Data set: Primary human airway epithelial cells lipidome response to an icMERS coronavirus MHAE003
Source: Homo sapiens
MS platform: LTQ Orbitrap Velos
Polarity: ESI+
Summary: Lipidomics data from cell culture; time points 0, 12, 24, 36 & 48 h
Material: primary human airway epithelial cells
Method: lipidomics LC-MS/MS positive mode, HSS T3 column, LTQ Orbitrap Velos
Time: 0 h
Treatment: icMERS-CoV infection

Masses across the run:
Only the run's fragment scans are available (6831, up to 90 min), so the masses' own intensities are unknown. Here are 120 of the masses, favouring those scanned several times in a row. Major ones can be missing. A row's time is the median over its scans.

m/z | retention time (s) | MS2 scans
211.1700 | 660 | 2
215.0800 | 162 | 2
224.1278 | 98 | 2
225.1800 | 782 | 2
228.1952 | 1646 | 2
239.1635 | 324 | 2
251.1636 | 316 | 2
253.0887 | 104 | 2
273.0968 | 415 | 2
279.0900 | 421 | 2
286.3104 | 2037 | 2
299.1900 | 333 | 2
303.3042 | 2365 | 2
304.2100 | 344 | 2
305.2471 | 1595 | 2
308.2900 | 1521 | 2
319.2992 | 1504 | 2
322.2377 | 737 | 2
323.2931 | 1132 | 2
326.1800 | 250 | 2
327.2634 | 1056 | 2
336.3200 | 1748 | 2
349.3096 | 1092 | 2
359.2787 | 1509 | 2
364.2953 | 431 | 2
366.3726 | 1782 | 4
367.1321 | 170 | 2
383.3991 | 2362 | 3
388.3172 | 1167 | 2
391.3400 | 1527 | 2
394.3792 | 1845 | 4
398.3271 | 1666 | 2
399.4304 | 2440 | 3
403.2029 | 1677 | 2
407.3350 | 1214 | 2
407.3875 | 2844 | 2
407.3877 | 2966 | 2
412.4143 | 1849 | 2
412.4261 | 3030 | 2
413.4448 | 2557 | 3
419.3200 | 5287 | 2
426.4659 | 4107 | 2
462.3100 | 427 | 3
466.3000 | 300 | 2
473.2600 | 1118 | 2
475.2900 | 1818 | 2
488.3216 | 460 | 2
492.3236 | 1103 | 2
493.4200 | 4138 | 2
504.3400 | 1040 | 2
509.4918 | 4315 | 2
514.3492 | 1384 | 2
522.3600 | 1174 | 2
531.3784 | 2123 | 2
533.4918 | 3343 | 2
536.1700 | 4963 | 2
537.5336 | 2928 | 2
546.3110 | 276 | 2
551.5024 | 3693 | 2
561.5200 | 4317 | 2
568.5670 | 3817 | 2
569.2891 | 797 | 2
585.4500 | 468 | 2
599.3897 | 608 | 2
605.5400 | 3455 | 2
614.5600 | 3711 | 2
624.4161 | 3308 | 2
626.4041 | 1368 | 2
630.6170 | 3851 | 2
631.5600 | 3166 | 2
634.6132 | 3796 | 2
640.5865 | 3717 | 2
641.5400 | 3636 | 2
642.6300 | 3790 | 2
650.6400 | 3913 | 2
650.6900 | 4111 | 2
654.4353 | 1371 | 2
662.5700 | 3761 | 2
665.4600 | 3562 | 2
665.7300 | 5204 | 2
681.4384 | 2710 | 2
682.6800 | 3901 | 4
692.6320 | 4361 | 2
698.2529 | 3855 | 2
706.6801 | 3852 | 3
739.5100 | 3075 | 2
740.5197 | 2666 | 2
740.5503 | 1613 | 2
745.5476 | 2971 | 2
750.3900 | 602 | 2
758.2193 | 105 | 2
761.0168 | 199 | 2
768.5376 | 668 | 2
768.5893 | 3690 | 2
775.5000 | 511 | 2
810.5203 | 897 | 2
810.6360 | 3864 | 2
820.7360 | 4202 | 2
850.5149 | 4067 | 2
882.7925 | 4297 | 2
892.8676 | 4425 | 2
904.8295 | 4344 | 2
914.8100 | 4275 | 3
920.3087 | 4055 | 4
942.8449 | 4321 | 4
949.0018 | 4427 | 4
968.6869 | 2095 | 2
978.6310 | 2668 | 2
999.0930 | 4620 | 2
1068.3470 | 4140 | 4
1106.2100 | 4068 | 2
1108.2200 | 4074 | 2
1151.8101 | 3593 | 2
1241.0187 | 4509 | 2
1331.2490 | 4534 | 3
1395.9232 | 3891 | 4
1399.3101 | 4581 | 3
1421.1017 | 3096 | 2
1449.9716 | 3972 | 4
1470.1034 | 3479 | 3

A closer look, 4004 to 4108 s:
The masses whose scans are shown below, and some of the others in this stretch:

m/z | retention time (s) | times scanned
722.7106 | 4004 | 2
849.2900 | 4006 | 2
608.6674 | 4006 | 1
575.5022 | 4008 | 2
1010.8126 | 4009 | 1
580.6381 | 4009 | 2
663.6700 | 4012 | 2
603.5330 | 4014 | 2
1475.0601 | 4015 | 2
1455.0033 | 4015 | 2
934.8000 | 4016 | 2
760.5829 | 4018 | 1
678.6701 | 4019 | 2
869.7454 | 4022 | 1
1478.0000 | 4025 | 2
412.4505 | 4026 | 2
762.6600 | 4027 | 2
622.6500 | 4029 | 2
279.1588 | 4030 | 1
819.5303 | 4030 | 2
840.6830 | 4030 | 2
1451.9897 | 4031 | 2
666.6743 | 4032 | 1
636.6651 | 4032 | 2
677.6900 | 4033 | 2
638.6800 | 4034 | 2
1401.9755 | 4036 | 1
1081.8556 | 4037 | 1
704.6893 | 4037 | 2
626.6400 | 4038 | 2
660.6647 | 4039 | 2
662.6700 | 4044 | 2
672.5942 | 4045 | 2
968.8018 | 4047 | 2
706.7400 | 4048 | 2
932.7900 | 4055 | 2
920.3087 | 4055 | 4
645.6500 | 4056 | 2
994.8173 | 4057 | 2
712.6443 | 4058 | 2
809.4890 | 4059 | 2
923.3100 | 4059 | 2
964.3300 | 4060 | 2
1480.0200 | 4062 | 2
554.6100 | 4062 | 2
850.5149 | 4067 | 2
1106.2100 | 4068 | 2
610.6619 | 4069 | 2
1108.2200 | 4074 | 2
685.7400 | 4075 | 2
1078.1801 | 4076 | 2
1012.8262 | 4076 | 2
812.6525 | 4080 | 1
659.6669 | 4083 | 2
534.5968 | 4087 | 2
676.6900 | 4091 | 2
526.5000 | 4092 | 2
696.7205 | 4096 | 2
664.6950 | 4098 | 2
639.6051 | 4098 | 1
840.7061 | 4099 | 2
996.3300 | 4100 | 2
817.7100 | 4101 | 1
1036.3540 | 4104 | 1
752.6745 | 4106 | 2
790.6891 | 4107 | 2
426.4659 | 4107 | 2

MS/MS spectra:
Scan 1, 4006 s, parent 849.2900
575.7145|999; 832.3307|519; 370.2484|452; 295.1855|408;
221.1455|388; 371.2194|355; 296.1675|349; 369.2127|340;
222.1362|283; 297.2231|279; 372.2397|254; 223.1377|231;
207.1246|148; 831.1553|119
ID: Reads as siloxane background ion. This scan alone may not settle the call.

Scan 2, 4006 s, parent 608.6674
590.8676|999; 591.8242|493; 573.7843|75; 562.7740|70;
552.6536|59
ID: Reads as inorganic or metal-containing ion.

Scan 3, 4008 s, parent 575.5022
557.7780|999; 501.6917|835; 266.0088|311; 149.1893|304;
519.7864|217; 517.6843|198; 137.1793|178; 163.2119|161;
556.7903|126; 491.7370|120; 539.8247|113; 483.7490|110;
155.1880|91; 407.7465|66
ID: Reads as inorganic or metal-containing ion.

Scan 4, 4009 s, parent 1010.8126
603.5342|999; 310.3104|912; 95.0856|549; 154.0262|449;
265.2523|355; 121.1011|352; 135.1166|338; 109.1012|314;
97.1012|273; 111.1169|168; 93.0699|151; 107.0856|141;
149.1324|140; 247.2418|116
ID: C59H113NO9P+; most likely C59H112NO9P as [M+H]+. No structure assigned. Class: Glycerophospholipids.
Annotated peaks:
  603.5342 = C39H71O4+
  310.3104 = C20H40NO+
  265.2523 = C18H33O+
  247.2418 = C18H31+
  154.0262 = C3H9NO4P+
  149.1324 = C11H17+
  135.1166 = C10H15+
  121.1011 = C9H13+
  111.1169 = C8H15+
  109.1012 = C8H13+
  107.0856 = C8H11+
  97.1012 = C7H13+
  95.0856 = C7H11+
  93.0699 = C7H9+
Ranked candidates for C59H112NO9P [M+H]+:
  CCCCCCCCC=CCCCCCCCC(=O)OCC(COP(=O)(O)OCCNC(=O)CCCCCCCCCCCCCCCCC)OC(=O)CCCCCCCC=CCCCCCCCC 0.43
  something else 0.57

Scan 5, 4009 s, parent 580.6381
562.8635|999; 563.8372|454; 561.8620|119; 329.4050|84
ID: The ion is C39H82NO+. This scan alone may not settle the call.

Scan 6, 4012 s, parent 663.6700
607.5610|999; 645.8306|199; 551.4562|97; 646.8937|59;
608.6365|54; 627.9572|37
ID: Reads as inorganic or metal-containing ion.

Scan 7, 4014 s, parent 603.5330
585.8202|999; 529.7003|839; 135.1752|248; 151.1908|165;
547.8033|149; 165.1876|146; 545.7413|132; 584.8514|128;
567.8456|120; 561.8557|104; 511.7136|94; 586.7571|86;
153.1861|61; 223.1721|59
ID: Ion formula probably C39H71O4+.

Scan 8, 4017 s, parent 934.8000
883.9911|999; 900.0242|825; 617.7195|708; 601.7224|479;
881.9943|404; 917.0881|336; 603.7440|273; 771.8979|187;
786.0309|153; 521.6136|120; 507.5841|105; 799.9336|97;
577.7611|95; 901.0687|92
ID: Ion formula probably C57H108NO8+. This scan alone may not settle the call. Much of the strong signal is not assigned to this ion.

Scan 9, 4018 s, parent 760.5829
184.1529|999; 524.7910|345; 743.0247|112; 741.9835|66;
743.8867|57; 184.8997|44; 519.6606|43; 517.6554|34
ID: Ion formula probably C42H83NO8P+. This scan alone may not settle the call. Much of the strong signal is not assigned to this ion.

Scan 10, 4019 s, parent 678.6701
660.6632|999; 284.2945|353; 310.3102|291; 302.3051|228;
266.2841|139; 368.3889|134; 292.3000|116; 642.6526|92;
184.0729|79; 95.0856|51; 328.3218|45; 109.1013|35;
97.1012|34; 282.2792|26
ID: C44H88NO3+; most likely C44H87NO3 as [M+H]+. No structure assigned. Class: Sphingolipids.
Annotated peaks:
  660.6632 = C44H86NO2+ loss of H2O
  642.6526 = C44H84NO+ loss of 2 H2O
  368.3889 = C24H50NO+
  328.3218 = C20H42NO2+
  310.3102 = C20H40NO+
  302.3051 = C18H40NO2+
  292.3000 = C20H38N+
  284.2945 = C18H38NO+
  266.2841 = C18H36N+
  95.0856 = C7H11+

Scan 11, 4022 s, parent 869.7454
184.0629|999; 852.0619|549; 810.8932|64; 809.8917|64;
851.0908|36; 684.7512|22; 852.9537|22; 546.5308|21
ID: Likely the lipid SM 46:2;O2 (C51H101N2O6P, [M+H]+). This scan alone may not settle the call.
Annotated peaks:
  184.0629 = C11H8N2O+•

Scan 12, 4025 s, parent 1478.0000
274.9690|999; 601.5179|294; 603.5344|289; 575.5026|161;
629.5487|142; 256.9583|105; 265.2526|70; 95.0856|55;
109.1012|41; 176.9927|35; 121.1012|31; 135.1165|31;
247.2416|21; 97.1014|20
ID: A weak lead: CL 72:5, C81H148O17P2, [M+Na]+.
Annotated peaks:
  274.9690 = C3H10NaO9P2+
  265.2526 = C18H33O+
  256.9583 = C3H8NaO8P2+
  109.1012 = C8H13+
  95.0856 = C7H11+

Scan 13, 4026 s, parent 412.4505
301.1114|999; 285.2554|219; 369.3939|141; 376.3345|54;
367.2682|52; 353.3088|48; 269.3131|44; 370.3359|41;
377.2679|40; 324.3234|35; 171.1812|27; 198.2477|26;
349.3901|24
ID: The ion is C27H58NO+. This scan alone may not settle the call. Much of the strong signal is not assigned to this ion.

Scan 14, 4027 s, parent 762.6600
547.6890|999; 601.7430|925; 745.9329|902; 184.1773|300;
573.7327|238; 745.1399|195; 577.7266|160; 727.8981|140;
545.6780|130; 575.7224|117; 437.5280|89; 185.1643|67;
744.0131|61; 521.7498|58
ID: The ion is C47H88NO6+. This scan alone may not settle the call. Much of the strong signal is not assigned to this ion.

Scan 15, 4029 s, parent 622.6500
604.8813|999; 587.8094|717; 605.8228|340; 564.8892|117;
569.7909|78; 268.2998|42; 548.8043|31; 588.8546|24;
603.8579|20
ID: Ion formula probably C41H84NO2+. This scan alone may not settle the call. Much of the strong signal is not assigned to this ion.

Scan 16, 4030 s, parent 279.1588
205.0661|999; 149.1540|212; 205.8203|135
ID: Ion formula probably C16H23O4+. Much of the strong signal is not assigned to this ion.

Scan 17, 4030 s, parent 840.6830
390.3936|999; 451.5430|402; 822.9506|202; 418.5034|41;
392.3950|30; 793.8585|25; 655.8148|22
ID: The ion is C49H95NO7P+. This scan alone may not settle the call. Much of the strong signal is not assigned to this ion.

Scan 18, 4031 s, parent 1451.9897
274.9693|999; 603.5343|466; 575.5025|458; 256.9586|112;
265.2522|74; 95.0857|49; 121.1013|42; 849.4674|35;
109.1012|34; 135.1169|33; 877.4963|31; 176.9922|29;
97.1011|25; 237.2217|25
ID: C79H146NaO17P2+; most likely C79H146O17P2 as [M+Na]+. No structure assigned. Class: Glycerophospholipids.
Annotated peaks:
  274.9693 = C3H10NaO9P2+
  265.2522 = C18H33O+
  256.9586 = C3H8NaO8P2+
  121.1013 = C9H13+
  95.0857 = C7H11+

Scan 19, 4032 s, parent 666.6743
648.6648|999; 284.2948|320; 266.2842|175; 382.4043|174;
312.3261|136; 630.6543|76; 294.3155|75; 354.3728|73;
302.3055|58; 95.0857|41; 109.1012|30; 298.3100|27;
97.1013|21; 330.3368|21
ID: A weak lead: Cer 43:0;O2, C43H87NO3, [M+H]+.
Annotated peaks:
  648.6648 = C43H86NO2+ loss of H2O
  630.6543 = C43H84NO+ loss of 2 H2O
  382.4043 = C25H52NO+
  354.3728 = C23H48NO+
  312.3261 = C20H42NO+
  302.3055 = C18H40NO2+
  294.3155 = C20H40N+
  284.2948 = C18H38NO+
  266.2842 = C18H36N+
  95.0857 = C7H11+

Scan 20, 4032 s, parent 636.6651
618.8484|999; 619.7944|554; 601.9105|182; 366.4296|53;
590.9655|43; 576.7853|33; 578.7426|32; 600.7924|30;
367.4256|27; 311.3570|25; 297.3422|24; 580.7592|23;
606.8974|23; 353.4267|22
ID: Reads as inorganic or metal-containing ion.

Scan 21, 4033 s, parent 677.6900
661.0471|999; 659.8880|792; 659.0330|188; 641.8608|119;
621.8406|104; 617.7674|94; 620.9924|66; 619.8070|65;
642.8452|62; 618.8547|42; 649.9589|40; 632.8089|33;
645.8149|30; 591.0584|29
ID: Reads as inorganic or metal-containing ion.

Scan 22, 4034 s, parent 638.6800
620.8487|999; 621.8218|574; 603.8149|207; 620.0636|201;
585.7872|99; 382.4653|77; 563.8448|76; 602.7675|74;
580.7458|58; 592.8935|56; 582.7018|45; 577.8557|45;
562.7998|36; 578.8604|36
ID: Ion formula probably C42H88NO2+.

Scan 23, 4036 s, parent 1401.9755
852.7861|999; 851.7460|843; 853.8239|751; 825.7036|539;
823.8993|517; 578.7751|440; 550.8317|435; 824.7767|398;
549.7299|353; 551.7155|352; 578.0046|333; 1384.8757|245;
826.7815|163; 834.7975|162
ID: Ion formula probably C77H143O17P2+. This ion alone may not settle the call. Much of the strong signal is not assigned to this ion.

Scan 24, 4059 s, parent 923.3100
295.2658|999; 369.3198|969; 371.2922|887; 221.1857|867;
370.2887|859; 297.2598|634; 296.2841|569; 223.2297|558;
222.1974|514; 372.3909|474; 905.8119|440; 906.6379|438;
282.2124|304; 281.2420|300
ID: Reads as siloxane background ion. This scan alone may not settle the call.

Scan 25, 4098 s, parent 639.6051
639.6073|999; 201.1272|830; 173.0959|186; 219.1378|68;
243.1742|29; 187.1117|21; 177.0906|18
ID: Tentative formulas, best first: C44H79O2+, score 0.86; C39H79N2O4+, score 0.11. Top candidate: [M+H]+ of C44H78O2. Under C44H79O2+: peaks explained: 219.1378 C14H19O2+, 201.1272 C14H17O+, 173.0959 C12H13O+. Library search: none.

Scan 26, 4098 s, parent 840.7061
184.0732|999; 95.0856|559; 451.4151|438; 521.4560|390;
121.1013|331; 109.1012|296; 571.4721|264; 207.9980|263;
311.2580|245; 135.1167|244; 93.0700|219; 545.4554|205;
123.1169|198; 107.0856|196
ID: Level 3: TG 50:6 | C53H90O6 | [M+NH4]+.
Annotated peaks:
  571.4721 = C37H63O4+
  545.4554 = C35H61O4+
  521.4560 = C33H61O4+
  451.4151 = C29H55O3+
  311.2580 = C19H35O3+
  135.1167 = C10H15+
  123.1169 = C9H15+
  121.1013 = C9H13+
  109.1012 = C8H13+
  107.0856 = C8H11+
  95.0856 = C7H11+
  93.0700 = C7H9+

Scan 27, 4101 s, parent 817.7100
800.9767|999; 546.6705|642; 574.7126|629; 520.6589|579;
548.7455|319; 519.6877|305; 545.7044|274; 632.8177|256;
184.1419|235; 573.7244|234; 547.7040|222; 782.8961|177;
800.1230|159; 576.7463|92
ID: Ion formula probably C51H94NO6+. What was isolated is the M+1 isotope of that ion.

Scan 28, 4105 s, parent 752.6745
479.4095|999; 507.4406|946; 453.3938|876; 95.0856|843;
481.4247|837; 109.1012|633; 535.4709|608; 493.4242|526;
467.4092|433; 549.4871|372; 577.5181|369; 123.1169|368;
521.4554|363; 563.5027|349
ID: Lipid: TG 43:1 (C46H86O6, [M+NH4]+).
Annotated peaks:
  577.5181 = C37H69O4+
  563.5027 = C36H67O4+
  549.4871 = C35H65O4+
  535.4709 = C34H63O4+
  521.4554 = C33H61O4+
  507.4406 = C32H59O4+
  493.4242 = C31H57O4+
  481.4247 = C30H57O4+
  479.4095 = C30H55O4+
  467.4092 = C29H55O4+
  453.3938 = C28H53O4+
  123.1169 = C9H15+
  109.1012 = C8H13+
  95.0856 = C7H11+

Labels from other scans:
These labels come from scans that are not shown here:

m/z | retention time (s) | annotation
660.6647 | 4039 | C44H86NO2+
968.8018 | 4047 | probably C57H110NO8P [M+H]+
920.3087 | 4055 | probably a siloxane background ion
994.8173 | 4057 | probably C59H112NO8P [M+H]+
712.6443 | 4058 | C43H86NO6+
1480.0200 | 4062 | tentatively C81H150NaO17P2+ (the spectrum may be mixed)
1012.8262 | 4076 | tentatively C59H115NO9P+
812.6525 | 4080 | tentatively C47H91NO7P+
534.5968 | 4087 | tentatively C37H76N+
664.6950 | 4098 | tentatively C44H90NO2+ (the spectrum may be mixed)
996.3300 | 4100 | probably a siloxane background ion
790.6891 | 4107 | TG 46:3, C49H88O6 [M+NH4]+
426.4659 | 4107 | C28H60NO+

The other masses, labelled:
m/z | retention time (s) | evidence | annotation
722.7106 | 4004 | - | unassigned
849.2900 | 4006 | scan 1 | probably a siloxane background ion
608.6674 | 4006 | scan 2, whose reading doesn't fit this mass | unassigned
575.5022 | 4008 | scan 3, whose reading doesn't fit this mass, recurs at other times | unassigned (perhaps background, or a peak's tail)
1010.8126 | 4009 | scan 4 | probably C59H112NO9P [M+H]+
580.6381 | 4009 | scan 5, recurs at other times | probably C39H82NO+ (perhaps background, or a peak's tail)
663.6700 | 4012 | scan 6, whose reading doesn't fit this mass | unassigned
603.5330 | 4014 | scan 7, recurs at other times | tentatively C39H71O4+ (perhaps background, or a peak's tail)
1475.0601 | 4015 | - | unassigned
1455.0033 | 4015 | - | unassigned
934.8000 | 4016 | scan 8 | tentatively C57H108NO8+ (the spectrum may be mixed)
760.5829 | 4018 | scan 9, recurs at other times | tentatively C42H83NO8P+ (the spectrum may be mixed) (perhaps background, or a peak's tail)
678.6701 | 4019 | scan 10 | probably C44H87NO3 [M+H]+
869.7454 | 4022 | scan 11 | likely SM 46:2;O2, C51H101N2O6P [M+H]+
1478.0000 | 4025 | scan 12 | tentatively CL 72:5, C81H148O17P2 [M+Na]+
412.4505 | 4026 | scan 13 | probably C27H58NO+ (the spectrum may be mixed)
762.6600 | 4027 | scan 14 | probably C47H88NO6+ (the spectrum may be mixed)
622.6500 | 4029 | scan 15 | tentatively C41H84NO2+ (the spectrum may be mixed)
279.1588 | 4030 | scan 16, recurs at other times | tentatively C16H23O4+ (the spectrum may be mixed) (perhaps background, or a peak's tail)
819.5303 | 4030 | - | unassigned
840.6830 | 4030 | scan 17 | probably C49H95NO7P+ (the spectrum may be mixed)
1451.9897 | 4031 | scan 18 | probably C79H146O17P2 [M+Na]+
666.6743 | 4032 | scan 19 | tentatively Cer 43:0;O2, C43H87NO3 [M+H]+
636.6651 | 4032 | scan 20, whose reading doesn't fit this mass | unassigned
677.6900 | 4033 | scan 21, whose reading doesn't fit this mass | unassigned
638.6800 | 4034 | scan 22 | tentatively C42H88NO2+
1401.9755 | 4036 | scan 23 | tentatively C77H143O17P2+ (the spectrum may be mixed)
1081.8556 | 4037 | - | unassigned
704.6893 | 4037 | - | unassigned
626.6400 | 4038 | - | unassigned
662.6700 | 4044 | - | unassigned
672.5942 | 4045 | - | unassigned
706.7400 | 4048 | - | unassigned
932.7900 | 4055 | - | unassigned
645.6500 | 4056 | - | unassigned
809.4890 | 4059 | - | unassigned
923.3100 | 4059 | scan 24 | probably a siloxane background ion
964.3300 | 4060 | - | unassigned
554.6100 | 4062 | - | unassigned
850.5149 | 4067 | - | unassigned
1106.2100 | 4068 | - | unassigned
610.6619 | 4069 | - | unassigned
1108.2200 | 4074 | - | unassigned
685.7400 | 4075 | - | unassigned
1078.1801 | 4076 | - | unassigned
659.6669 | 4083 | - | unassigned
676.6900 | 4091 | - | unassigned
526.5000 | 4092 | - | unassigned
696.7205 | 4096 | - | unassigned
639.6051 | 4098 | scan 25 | unassigned
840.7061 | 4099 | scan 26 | TG 50:6, C53H90O6 [M+NH4]+
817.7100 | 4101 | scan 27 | perhaps an isotope peak of C51H94NO6+
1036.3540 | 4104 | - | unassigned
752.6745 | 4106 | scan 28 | TG 43:1, C46H86O6 [M+NH4]+